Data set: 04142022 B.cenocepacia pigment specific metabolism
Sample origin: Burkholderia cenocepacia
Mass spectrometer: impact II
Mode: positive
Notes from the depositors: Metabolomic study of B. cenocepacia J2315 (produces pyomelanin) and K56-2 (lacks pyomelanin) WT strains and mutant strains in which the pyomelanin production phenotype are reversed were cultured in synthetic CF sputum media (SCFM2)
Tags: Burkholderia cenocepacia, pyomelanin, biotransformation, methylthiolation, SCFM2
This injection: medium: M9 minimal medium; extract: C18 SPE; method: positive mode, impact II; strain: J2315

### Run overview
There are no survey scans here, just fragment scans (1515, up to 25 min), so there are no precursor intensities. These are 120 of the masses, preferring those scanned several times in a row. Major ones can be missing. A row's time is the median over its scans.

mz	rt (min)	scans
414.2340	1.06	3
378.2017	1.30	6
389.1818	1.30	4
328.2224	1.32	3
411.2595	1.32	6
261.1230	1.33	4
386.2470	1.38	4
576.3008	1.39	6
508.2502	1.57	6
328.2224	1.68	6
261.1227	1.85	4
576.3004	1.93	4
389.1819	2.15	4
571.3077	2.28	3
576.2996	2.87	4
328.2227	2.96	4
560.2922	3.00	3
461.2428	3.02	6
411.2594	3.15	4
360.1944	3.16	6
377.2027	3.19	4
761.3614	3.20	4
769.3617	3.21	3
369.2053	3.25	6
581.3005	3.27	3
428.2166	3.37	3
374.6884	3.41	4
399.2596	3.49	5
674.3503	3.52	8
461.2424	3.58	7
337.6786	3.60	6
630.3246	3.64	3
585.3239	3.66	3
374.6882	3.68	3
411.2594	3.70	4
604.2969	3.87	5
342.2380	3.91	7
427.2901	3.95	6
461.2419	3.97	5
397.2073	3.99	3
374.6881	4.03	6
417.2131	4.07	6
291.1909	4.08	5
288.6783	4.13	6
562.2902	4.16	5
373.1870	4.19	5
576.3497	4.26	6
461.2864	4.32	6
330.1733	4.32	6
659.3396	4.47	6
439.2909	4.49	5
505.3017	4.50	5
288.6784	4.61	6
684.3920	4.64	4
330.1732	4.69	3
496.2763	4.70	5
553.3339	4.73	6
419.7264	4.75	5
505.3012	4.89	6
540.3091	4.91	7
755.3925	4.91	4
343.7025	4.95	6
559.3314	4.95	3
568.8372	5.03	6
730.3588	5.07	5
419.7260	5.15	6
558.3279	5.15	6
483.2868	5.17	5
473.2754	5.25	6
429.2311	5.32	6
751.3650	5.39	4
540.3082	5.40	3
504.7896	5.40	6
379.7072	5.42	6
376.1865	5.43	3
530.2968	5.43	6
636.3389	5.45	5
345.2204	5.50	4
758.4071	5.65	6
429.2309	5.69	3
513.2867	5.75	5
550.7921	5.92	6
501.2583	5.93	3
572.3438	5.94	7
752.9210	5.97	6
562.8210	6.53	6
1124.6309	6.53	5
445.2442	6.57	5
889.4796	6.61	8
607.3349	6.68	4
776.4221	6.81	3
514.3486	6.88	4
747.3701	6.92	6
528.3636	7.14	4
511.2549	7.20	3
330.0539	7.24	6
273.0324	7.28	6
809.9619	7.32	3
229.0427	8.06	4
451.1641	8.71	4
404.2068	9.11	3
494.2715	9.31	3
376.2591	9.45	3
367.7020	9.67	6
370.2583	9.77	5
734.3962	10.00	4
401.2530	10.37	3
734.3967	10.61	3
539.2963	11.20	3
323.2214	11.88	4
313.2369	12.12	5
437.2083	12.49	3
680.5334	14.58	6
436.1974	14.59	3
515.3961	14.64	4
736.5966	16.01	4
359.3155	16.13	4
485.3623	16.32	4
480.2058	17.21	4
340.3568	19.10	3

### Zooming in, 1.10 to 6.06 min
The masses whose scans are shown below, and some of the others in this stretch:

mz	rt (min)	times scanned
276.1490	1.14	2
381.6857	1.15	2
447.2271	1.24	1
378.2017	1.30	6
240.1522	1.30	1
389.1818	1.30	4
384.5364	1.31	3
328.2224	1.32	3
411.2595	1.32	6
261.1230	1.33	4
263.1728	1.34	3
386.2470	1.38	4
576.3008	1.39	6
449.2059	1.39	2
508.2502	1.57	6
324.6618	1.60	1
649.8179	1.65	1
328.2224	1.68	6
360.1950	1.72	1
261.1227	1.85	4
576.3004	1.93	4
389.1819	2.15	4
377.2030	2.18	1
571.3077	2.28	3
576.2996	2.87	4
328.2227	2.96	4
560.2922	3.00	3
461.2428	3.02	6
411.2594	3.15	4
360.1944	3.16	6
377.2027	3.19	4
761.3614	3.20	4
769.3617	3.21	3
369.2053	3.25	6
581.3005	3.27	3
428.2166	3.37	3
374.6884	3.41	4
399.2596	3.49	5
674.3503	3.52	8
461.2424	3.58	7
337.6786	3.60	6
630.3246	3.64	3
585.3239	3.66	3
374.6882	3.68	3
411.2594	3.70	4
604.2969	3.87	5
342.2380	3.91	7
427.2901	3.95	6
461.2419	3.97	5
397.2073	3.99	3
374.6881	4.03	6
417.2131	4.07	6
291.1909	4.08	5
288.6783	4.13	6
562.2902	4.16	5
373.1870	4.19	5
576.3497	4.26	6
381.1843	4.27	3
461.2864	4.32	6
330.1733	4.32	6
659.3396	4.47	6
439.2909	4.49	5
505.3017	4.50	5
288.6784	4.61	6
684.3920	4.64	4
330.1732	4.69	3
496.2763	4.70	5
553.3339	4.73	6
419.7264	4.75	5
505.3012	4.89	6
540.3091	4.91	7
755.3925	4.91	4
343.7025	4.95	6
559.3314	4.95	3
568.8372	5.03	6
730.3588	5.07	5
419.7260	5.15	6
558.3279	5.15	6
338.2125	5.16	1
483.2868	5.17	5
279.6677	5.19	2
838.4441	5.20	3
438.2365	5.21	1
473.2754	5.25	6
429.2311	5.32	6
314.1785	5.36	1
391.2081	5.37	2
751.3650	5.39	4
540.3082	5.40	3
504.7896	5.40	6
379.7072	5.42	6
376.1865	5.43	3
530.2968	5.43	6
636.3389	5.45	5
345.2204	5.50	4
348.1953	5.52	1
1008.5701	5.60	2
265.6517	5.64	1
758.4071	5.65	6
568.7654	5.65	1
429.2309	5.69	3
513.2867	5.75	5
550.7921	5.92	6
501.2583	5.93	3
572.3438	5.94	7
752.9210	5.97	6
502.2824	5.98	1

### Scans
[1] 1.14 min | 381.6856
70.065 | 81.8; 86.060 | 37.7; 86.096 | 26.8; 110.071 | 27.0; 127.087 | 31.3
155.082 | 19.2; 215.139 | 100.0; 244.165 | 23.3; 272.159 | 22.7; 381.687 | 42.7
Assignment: Small ions: 127.087 C6H11N2O+, 110.071 C5H8N3+, 86.096 C5H12N+, 86.060 C4H8NO+, 70.065 C4H8N+. Often a marker: 110.071 (histidine immonium), 86.096 (leucine or isoleucine immonium), 70.065 (proline immonium); isomers are possible.

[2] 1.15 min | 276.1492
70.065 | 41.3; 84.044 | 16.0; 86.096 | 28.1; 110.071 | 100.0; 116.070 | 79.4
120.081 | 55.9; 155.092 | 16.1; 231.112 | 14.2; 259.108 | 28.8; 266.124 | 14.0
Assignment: Small ions: 155.092 C6H11N4O+, 110.071 C5H8N3+, 86.096 C5H12N+, 70.065 C4H8N+. Often a marker: 110.071 (histidine immonium), 86.096 (leucine or isoleucine immonium), 70.065 (proline immonium); isomers are possible.

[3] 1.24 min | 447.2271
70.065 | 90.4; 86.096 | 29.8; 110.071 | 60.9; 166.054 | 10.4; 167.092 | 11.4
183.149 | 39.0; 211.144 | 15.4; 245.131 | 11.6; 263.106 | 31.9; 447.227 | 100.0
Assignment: Best ion formula, uncertain: C19H35N4O6S+.
Peak assignments:
  m/z 70.065 C4H8N+
  m/z 86.096 C5H12N+
  m/z 110.071 C5H8N3+
  m/z 166.054 C5H12NO3S+
  m/z 183.149 C10H19N2O+
  m/z 211.144 C11H19N2O2+
  m/z 263.106 C10H19N2O4S+
  m/z 447.227 C19H35N4O6S+ (precursor)

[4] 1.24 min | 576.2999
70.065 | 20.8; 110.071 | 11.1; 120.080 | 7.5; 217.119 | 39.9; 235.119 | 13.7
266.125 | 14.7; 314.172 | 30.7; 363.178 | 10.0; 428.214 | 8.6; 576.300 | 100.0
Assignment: Small ions: 120.080 C8H10N+, 110.071 C5H8N3+, 70.065 C4H8N+. Often a marker: 120.080 (phenylalanine immonium), 110.071 (histidine immonium), 70.065 (proline immonium); isomers are possible.

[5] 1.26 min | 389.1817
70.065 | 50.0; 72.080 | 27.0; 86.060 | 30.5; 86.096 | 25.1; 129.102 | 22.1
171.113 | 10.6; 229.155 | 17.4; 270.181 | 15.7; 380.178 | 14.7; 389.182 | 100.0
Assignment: Small ions: 171.113 C8H15N2O2+, 129.102 C6H13N2O+, 86.096 C5H12N+, 86.060 C4H8NO+, 72.080 C4H10N+, 70.065 C4H8N+. Often a marker: 86.096 (leucine or isoleucine immonium), 70.065 (proline immonium); isomers are possible. Formula candidates: C19H25N4O5+ 0.27.

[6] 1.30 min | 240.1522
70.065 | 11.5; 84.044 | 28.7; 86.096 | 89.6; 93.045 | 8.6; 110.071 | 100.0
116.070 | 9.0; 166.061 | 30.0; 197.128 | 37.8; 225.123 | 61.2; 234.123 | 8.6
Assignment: Small ions: 110.071 C5H8N3+, 93.045 C5H5N2+, 86.096 C5H12N+, 70.065 C4H8N+. Often a marker: 110.071 (histidine immonium), 86.096 (leucine or isoleucine immonium); isomers are possible.

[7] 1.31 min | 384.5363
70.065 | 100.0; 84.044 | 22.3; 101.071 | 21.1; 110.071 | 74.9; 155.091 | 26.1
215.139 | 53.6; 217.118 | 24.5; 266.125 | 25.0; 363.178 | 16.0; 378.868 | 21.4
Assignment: Small ions: 110.071 C5H8N3+, 101.071 C4H9N2O+, 84.044 C4H6NO+, 70.065 C4H8N+. Often a marker: 110.071 (histidine immonium), 84.044 (glutamate or glutamine fragment), 70.065 (proline immonium); isomers are possible.

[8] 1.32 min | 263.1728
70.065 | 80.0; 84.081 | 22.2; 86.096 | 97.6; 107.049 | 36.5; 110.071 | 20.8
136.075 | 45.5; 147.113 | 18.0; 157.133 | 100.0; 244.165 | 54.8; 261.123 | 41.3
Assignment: Small ions: 157.133 C8H17N2O+, 147.113 C6H15N2O2+, 86.096 C5H12N+, 84.081 C5H10N+, 70.065 C4H8N+. Often a marker: 86.096 (leucine or isoleucine immonium), 84.081 (lysine or pipecolate immonium), 70.065 (proline immonium); isomers are possible.

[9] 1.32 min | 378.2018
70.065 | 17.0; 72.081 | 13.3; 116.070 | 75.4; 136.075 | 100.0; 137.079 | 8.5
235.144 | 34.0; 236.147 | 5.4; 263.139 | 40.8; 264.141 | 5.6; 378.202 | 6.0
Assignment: Ion C19H28N3O5+, likely [M+H]+ of C19H27N3O5; structure open.
Ranked candidates for C19H27N3O5 [M+H]+:
  Val-Tyr-Pro, CC(C)C(N)C(=O)NC(Cc1ccc(O)cc1)C(=O)N1CCCC1C(=O)O (27%)
  Tyr-Val-Pro, CC(C)C(NC(=O)C(N)Cc1ccc(O)cc1)C(=O)N1CCCC1C(=O)O (20%)
  not listed (53%)
Peak assignments:
  m/z 70.065 C4H8N+
  m/z 72.081 C4H10N+
  m/z 116.070 C5H10NO2+
  m/z 136.075 C8H10NO+
  m/z 235.144 C13H19N2O2+
  m/z 263.139 C14H19N2O3+
  m/z 378.202 C19H28N3O5+ (precursor)

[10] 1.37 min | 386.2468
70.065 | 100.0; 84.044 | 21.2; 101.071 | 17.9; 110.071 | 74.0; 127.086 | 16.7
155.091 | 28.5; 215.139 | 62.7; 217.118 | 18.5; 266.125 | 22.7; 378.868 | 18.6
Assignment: Ion C18H33N4O5+, likely [M+H]+ of C18H32N4O5; structure open. The selected precursor is its M+1 isotope peak.

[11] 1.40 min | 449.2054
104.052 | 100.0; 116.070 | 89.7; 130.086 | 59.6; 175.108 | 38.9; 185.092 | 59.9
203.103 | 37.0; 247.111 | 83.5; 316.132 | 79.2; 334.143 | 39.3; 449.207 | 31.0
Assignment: [M+H]+ of C18H32N4O7S; a weak lead is CSCCC(NC(=O)C(NC(=O)C(N)C(C)O)C(C)O)C(=O)N1CCCC1C(=O)O or something close to it.
Peak assignments:
  m/z 104.052 C4H10NS+
  m/z 116.070 C5H10NO2+
  m/z 130.086 C6H12NO2+
  m/z 175.108 C7H15N2O3+
  m/z 185.092 C8H13N2O3+
  m/z 247.111 C10H19N2O3S+
  m/z 316.132 C13H22N3O4S+
  m/z 334.143 C13H24N3O5S+
  m/z 449.207 C18H33N4O7S+ (precursor)

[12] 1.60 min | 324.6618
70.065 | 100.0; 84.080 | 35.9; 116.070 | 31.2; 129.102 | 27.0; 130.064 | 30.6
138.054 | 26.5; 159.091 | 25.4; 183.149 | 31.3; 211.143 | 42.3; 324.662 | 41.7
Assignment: Small ions: 116.070 C5H10NO2+, 84.080 C5H10N+, 70.065 C4H8N+. Often a marker: 84.080 (lysine or pipecolate immonium), 70.065 (proline immonium); isomers are possible.

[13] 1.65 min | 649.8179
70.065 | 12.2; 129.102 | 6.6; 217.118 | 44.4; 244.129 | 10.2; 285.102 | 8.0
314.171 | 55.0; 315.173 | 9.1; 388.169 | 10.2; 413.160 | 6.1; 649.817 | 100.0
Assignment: Small ions: 129.102 C6H13N2O+, 70.065 C4H8N+. Often a marker: 70.065 (proline immonium); isomers are possible.

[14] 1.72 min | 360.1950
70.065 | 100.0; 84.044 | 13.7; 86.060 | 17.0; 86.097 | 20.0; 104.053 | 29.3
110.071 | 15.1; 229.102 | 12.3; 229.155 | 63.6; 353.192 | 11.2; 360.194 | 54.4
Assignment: [M+H]+ of C16H29N3O4S; a weak lead is Met-Pro-Ile, CCC(C)C(NC(=O)C1CCCN1C(=O)C(N)CCSC)C(=O)O or something close to it.
Ranked candidates for C16H29N3O4S [M+H]+:
  Met-Pro-Ile, CCC(C)C(NC(=O)C1CCCN1C(=O)C(N)CCSC)C(=O)O (12%)
  Met-Pro-Leu, CSCCC(N)C(=O)N1CCCC1C(=O)NC(CC(C)C)C(=O)O (5%)
  not listed (83%)
Peak assignments:
  m/z 70.065 C4H8N+
  m/z 84.044 C4H6NO+
  m/z 86.060 C4H8NO+
  m/z 86.097 C5H12N+
  m/z 104.053 C4H10NS+
  m/z 110.071 C5H8N3+
  m/z 229.155 C11H21N2O3+
  m/z 360.194 C16H30N3O4S+ (precursor)

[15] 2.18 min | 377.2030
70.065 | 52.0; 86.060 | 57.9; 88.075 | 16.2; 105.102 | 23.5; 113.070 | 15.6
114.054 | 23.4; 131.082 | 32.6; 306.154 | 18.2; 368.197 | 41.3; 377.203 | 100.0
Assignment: Small ions: 114.054 C5H8NO2+, 113.070 C5H9N2O+, 105.102 C4H13N2O+, 88.075 C4H10NO+, 86.060 C4H8NO+, 70.065 C4H8N+. Often a marker: 70.065 (proline immonium); isomers are possible.

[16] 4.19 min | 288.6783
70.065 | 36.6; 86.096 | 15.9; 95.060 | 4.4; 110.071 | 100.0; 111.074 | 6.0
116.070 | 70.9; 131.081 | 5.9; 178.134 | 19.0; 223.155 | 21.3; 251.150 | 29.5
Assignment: Small ions: 86.096 C5H12N+, 70.065 C4H8N+. Often a marker: 86.096 (leucine or isoleucine immonium), 70.065 (proline immonium); isomers are possible.

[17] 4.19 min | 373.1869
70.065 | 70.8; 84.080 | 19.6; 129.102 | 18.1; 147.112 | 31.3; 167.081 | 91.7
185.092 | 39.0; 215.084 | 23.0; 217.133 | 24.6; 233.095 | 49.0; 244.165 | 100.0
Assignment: Best ion formula, uncertain: C19H25N4O4+. Another ion of the same compound would help confirm this.
Peak assignments:
  m/z 70.065 C4H8N+
  m/z 84.080 C5H10N+
  m/z 129.102 C6H13N2O+
  m/z 147.112 C6H15N2O2+
  m/z 167.081 C8H11N2O2+
  m/z 185.092 C8H13N2O3+
  m/z 215.084 C17H11+
  m/z 217.133 C13H17N2O+
  m/z 233.095 C17H13O+

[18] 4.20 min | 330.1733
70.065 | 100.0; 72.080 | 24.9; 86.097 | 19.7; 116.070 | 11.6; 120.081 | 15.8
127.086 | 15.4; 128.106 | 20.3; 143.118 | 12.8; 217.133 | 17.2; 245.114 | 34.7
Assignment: Small ions: 143.118 C7H15N2O+, 127.086 C6H11N2O+, 120.081 C8H10N+, 116.070 C5H10NO2+, 86.097 C5H12N+, 72.080 C4H10N+, 70.065 C4H8N+. Often a marker: 120.081 (phenylalanine immonium), 86.097 (leucine or isoleucine immonium), 70.065 (proline immonium); isomers are possible.

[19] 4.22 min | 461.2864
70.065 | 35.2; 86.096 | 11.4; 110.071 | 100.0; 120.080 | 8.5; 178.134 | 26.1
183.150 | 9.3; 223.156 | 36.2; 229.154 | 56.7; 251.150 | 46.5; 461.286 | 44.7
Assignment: Small ions: 120.080 C8H10N+, 110.071 C5H8N3+, 86.096 C5H12N+, 70.065 C4H8N+. Often a marker: 110.071 (histidine immonium), 70.065 (proline immonium); isomers are possible. Formula candidates: C23H37N6O4+ 0.12.

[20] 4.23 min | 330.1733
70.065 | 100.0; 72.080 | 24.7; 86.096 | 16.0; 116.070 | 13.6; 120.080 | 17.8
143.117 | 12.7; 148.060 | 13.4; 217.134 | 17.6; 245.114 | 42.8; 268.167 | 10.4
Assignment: Small ions: 143.117 C7H15N2O+, 120.080 C8H10N+, 116.070 C5H10NO2+, 86.096 C5H12N+, 72.080 C4H10N+, 70.065 C4H8N+. Often a marker: 120.080 (phenylalanine immonium), 86.096 (leucine or isoleucine immonium), 70.065 (proline immonium); isomers are possible.

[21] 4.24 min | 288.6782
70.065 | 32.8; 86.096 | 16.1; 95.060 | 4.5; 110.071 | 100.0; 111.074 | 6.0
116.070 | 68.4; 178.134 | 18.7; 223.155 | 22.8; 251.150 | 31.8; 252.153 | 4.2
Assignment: Small ions: 86.096 C5H12N+, 70.065 C4H8N+. Often a marker: 86.096 (leucine or isoleucine immonium), 70.065 (proline immonium); isomers are possible.

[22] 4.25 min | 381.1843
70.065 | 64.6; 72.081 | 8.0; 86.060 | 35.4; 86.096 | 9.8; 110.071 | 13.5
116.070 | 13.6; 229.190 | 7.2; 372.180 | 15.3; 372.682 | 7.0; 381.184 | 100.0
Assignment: Small ions: 116.070 C5H10NO2+, 86.096 C5H12N+, 86.060 C4H8NO+, 72.081 C4H10N+, 70.065 C4H8N+. Often a marker: 86.096 (leucine or isoleucine immonium), 70.065 (proline immonium); isomers are possible.

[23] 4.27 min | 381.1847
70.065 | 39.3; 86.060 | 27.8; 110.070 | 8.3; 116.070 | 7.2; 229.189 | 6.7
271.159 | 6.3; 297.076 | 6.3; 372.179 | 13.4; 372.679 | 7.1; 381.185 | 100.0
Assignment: Small ions: 116.070 C5H10NO2+, 86.060 C4H8NO+, 70.065 C4H8N+. Often a marker: 70.065 (proline immonium); isomers are possible.

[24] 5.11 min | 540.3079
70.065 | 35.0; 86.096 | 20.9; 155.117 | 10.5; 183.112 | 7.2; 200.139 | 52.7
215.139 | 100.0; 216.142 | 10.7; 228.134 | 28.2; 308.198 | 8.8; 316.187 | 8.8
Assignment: Small ions: 155.117 C8H15N2O+, 86.096 C5H12N+, 70.065 C4H8N+. Often a marker: 86.096 (leucine or isoleucine immonium), 70.065 (proline immonium); isomers are possible.

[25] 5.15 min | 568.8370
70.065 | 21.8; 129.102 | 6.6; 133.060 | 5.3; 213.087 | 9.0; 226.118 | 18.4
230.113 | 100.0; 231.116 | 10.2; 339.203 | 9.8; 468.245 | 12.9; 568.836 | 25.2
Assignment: Small ions: 129.102 C6H13N2O+, 70.065 C4H8N+. Often a marker: 70.065 (proline immonium); isomers are possible.

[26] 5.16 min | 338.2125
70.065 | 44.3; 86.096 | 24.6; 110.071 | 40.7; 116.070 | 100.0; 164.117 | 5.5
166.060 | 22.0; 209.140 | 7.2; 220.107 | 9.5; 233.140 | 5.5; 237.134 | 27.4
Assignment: Small ions: 116.070 C5H10NO2+, 86.096 C5H12N+, 70.065 C4H8N+. Often a marker: 86.096 (leucine or isoleucine immonium), 70.065 (proline immonium); isomers are possible.

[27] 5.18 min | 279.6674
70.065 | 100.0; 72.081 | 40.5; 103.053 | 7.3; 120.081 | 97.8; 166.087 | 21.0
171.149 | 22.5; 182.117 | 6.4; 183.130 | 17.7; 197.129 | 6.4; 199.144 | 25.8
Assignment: Small ions: 72.081 C4H10N+, 70.065 C4H8N+. Often a marker: 70.065 (proline immonium); isomers are possible.

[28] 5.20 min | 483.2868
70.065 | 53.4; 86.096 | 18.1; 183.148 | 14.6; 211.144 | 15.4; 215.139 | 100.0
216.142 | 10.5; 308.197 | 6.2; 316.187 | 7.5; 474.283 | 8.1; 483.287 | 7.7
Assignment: Small ions: 86.096 C5H12N+, 70.065 C4H8N+. Often a marker: 86.096 (leucine or isoleucine immonium), 70.065 (proline immonium); isomers are possible.

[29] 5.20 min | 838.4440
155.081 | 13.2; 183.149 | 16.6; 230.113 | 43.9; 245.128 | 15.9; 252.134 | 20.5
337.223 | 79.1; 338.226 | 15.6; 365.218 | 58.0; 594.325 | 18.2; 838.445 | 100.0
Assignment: [M+H]+ of C41H59N9O10; a weak lead is CCC(C)C(NC(=O)C1CCCN1C(=O)CNC(=O)C1CCCN1C(=O)C(Cc1ccccc1)NC(=O)C1CCCN1)C(=O)N1CCCC1C(=O)NC(CC(N)=O)C(=O)O or something close to it.
Peak assignments:
  m/z 155.081 C7H11N2O2+
  m/z 183.149 C10H19N2O+
  m/z 230.113 C9H16N3O4+
  m/z 245.128 C14H17N2O2+
  m/z 252.134 C12H18N3O3+
  m/z 337.223 C17H29N4O3+
  m/z 838.445 C41H60N9O10+ (precursor)

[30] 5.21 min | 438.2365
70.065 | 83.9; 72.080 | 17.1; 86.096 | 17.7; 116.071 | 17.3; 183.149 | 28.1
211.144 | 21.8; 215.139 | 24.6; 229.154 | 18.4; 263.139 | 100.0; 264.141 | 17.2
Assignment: Small ions: 116.071 C5H10NO2+, 86.096 C5H12N+, 72.080 C4H10N+, 70.065 C4H8N+. Often a marker: 86.096 (leucine or isoleucine immonium), 70.065 (proline immonium); isomers are possible.

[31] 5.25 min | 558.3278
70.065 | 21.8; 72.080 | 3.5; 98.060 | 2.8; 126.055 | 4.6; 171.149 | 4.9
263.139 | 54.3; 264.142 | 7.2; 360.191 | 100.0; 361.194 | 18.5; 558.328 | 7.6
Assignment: Likely CC(C)C(N)C(=O)NC(C(=O)N1CCCC1C(=O)N1CCCC1C(=O)NC(Cc1ccccc1)C(=O)O)C(C)C or a close isomer (C29H43N5O6, [M+H]+).
Peak assignments:
  m/z 70.065 C4H8N+
  m/z 126.055 C6H8NO2+
  m/z 171.149 C9H19N2O+
  m/z 263.139 C14H19N2O3+
  m/z 360.191 C19H26N3O4+
  m/z 558.328 C29H44N5O6+ (precursor)

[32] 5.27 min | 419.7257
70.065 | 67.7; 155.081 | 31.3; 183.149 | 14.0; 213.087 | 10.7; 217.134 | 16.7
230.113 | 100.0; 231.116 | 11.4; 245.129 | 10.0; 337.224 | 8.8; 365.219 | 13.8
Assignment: Small ions: 155.081 C7H11N2O2+, 70.065 C4H8N+. Often a marker: 70.065 (proline immonium); isomers are possible.

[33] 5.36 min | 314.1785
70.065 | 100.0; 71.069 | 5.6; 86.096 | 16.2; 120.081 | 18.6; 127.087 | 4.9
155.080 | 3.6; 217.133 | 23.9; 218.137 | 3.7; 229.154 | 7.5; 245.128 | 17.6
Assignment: Small ions: 120.081 C8H10N+, 86.096 C5H12N+, 70.065 C4H8N+. Often a marker: 120.081 (phenylalanine immonium), 86.096 (leucine or isoleucine immonium), 70.065 (proline immonium); isomers are possible. Formula candidates: C16H28NO3S+ 0.16.

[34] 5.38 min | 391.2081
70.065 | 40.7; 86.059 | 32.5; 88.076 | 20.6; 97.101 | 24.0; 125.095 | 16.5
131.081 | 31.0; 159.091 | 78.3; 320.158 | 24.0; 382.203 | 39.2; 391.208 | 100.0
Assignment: Small ions: 159.091 C10H11N2+, 131.081 C5H11N2O2+, 97.101 C7H13+, 88.076 C4H10NO+, 86.059 C4H8NO+, 70.065 C4H8N+. Often a marker: 159.091 (tryptophan immonium), 70.065 (proline immonium); isomers are possible.

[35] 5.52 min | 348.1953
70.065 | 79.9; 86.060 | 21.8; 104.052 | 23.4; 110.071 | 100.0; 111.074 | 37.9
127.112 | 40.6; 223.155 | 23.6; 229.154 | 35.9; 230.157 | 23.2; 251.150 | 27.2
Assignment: Small ions: 127.112 C8H15O+, 110.071 C5H8N3+, 86.060 C4H8NO+, 70.065 C4H8N+. Often a marker: 110.071 (histidine immonium), 70.065 (proline immonium); isomers are possible.

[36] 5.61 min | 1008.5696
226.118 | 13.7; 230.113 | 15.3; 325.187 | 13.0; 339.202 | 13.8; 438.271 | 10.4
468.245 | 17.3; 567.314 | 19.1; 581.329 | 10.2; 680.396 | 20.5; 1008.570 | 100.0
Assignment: [M+H]+ of C46H77N11O14; a weak lead is CCC(C)C(NC(=O)C(CCC(=O)O)NC(=O)C(CC(C)C)NC(=O)C(CCC(N)=O)NC(=O)C1CCCN1C(=O)C(N)C(C)C)C(=O)NC(C(=O)N1CCCC1C(=O)NC(CC(N)=O)C(=O)O)C(C)C or something close to it.
Ranked candidates for C46H77N11O14 [M+H]+:
  CCC(C)C(NC(=O)C(CCC(=O)O)NC(=O)C(CC(C)C)NC(=O)C(CCC(N)=O)NC(=O)C1CCCN1C(=O)C(N)C(C)C)C(=O)NC(C(=O)N1CCCC1C(=O)NC(CC(N)=O)C(=O)O)C(C)C (26%)
  not listed (74%)
Peak assignments:
  m/z 226.118 C10H16N3O3+
  m/z 1008.570 C46H78N11O14+ (precursor)

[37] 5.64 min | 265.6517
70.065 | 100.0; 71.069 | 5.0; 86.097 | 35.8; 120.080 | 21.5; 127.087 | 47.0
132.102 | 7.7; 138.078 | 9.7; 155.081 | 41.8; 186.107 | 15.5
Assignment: No confident match or formula.

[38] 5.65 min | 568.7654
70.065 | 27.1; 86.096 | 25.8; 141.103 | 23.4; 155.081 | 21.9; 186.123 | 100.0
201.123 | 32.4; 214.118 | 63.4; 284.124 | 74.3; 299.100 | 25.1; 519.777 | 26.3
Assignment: Small ions: 155.081 C7H11N2O2+, 86.096 C5H12N+, 70.065 C4H8N+. Often a marker: 86.096 (leucine or isoleucine immonium), 70.065 (proline immonium); isomers are possible.

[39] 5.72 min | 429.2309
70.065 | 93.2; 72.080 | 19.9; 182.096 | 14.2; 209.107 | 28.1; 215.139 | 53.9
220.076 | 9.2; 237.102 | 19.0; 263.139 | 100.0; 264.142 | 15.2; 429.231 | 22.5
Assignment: Small ions: 72.080 C4H10N+, 70.065 C4H8N+. Often a marker: 70.065 (proline immonium); isomers are possible.

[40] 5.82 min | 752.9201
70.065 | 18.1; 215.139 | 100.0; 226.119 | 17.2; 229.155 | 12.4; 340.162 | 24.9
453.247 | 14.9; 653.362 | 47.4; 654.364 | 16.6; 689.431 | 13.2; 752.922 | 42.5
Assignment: Small ions: 70.065 C4H8N+. Often a marker: 70.065 (proline immonium); isomers are possible.

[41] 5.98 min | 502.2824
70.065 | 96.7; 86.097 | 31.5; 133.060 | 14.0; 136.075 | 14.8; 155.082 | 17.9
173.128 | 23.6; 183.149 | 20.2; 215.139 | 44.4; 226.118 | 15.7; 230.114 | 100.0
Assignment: Small ions: 173.128 C8H17N2O2+, 86.097 C5H12N+, 70.065 C4H8N+. Often a marker: 86.097 (leucine or isoleucine immonium), 70.065 (proline immonium); isomers are possible.

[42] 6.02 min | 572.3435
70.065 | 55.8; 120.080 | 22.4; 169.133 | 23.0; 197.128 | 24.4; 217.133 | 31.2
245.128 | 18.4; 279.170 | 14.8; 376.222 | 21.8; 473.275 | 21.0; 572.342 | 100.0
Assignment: [M+H]+ of C30H45N5O6; a weak lead is CC(C)CC(NC(=O)C(Cc1ccccc1)NC(=O)C1CCCN1C(=O)C1CCCN1C(=O)C(N)C(C)C)C(=O)O or something close to it.
Peak assignments:
  m/z 70.065 C4H8N+
  m/z 120.080 C8H10N+
  m/z 169.133 C9H17N2O+
  m/z 197.128 C10H17N2O2+
  m/z 217.133 C13H17N2O+
  m/z 245.128 C14H17N2O2+
  m/z 279.170 C15H23N2O3+
  m/z 376.222 C20H30N3O4+
  m/z 473.275 C25H37N4O5+ (C5H9NO lost)
  m/z 572.342 C30H46N5O6+ (precursor)

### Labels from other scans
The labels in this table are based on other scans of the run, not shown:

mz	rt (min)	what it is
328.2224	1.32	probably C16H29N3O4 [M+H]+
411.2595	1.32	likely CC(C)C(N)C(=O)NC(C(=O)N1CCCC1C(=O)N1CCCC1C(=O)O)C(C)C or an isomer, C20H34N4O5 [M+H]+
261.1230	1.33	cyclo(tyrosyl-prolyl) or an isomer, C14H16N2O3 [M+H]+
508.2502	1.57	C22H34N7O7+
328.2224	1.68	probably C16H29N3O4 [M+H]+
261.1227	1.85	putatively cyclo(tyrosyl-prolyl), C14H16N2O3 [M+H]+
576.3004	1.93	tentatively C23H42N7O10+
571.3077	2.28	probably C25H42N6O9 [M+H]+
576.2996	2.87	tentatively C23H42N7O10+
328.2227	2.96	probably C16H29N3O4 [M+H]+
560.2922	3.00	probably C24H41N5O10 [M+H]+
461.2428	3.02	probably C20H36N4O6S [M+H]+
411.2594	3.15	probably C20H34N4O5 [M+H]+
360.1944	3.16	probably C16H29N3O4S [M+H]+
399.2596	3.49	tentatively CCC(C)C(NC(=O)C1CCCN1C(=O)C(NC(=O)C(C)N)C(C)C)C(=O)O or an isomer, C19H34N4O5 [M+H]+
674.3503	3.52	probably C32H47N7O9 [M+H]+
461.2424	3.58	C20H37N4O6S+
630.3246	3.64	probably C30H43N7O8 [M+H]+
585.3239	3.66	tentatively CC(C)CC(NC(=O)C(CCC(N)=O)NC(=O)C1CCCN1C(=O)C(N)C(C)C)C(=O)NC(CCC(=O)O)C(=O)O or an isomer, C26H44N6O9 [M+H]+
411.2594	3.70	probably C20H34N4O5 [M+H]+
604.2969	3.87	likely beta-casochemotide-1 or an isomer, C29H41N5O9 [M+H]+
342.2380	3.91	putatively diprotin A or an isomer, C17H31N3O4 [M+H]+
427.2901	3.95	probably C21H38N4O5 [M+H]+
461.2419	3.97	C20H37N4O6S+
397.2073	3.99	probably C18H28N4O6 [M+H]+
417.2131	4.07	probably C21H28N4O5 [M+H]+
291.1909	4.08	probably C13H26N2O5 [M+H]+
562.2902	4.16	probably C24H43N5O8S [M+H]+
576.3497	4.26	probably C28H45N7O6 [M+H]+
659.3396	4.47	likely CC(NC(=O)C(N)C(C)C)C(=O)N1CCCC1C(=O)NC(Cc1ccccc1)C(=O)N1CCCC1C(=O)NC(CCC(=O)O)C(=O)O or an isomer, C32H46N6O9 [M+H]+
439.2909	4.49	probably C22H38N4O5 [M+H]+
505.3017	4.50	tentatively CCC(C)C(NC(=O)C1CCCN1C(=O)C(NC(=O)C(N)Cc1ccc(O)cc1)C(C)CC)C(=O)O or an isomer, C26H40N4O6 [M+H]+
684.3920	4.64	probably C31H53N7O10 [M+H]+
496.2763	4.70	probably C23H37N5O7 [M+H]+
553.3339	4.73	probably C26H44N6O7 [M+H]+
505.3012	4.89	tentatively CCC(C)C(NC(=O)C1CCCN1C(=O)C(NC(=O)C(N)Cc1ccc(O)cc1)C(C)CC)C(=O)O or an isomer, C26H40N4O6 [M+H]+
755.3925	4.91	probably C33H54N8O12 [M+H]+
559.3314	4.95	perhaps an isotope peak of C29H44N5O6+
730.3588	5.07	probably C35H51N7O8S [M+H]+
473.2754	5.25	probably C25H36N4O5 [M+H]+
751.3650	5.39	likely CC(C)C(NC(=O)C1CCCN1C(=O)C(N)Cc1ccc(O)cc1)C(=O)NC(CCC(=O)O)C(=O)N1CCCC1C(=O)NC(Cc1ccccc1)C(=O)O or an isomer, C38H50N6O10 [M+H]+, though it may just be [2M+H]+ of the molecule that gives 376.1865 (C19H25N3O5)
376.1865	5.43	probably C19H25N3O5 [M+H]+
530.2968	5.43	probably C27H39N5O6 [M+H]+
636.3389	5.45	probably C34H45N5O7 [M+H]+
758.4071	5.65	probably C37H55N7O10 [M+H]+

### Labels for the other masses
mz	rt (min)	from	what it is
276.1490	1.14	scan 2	not assigned
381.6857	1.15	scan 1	not assigned
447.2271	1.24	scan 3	tentatively C19H35N4O6S+
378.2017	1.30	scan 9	probably C19H27N3O5 [M+H]+
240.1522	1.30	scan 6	not assigned
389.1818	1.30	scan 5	not assigned
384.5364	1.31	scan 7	not assigned
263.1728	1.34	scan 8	not assigned
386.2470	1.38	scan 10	perhaps an isotope peak of C18H33N4O5+
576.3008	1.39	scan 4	not assigned
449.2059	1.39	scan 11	tentatively CSCCC(NC(=O)C(NC(=O)C(N)C(C)O)C(C)O)C(=O)N1CCCC1C(=O)O or an isomer, C18H32N4O7S [M+H]+
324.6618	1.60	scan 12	not assigned
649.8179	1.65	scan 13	not assigned
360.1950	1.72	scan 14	tentatively Met-Pro-Ile or an isomer, C16H29N3O4S [M+H]+
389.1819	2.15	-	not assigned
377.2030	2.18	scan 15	not assigned
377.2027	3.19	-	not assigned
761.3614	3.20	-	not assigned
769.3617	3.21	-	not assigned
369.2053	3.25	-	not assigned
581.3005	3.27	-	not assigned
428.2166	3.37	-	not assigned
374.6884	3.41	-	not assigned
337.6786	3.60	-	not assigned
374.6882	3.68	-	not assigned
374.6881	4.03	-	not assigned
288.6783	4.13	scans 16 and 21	not assigned
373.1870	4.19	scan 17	tentatively C19H25N4O4+
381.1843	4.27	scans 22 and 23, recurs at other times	not assigned (perhaps background, or a peak's tail)
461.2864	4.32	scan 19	not assigned
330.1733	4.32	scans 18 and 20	not assigned
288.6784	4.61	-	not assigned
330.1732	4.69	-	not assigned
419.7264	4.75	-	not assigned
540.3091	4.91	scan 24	not assigned
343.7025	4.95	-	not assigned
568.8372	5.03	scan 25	not assigned
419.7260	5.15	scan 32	not assigned
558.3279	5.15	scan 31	likely CC(C)C(N)C(=O)NC(C(=O)N1CCCC1C(=O)N1CCCC1C(=O)NC(Cc1ccccc1)C(=O)O)C(C)C or an isomer, C29H43N5O6 [M+H]+
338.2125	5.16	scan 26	not assigned
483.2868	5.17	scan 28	not assigned
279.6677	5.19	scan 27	not assigned
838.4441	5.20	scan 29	tentatively CCC(C)C(NC(=O)C1CCCN1C(=O)CNC(=O)C1CCCN1C(=O)C(Cc1ccccc1)NC(=O)C1CCCN1)C(=O)N1CCCC1C(=O)NC(CC(N)=O)C(=O)O or an isomer, C41H59N9O10 [M+H]+
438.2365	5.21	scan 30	not assigned
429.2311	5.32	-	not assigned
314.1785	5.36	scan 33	not assigned
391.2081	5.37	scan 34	not assigned
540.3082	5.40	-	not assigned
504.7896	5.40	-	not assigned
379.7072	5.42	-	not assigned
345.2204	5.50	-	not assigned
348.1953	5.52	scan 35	not assigned
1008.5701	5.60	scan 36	tentatively CCC(C)C(NC(=O)C(CCC(=O)O)NC(=O)C(CC(C)C)NC(=O)C(CCC(N)=O)NC(=O)C1CCCN1C(=O)C(N)C(C)C)C(=O)NC(C(=O)N1CCCC1C(=O)NC(CC(N)=O)C(=O)O)C(C)C or an isomer, C46H77N11O14 [M+H]+
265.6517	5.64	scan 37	not assigned
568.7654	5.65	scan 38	not assigned
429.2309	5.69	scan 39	not assigned
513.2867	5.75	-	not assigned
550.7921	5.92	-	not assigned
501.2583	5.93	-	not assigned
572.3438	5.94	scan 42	tentatively CC(C)CC(NC(=O)C(Cc1ccccc1)NC(=O)C1CCCN1C(=O)C1CCCN1C(=O)C(N)C(C)C)C(=O)O or an isomer, C30H45N5O6 [M+H]+
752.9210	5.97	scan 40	not assigned
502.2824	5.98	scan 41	not assigned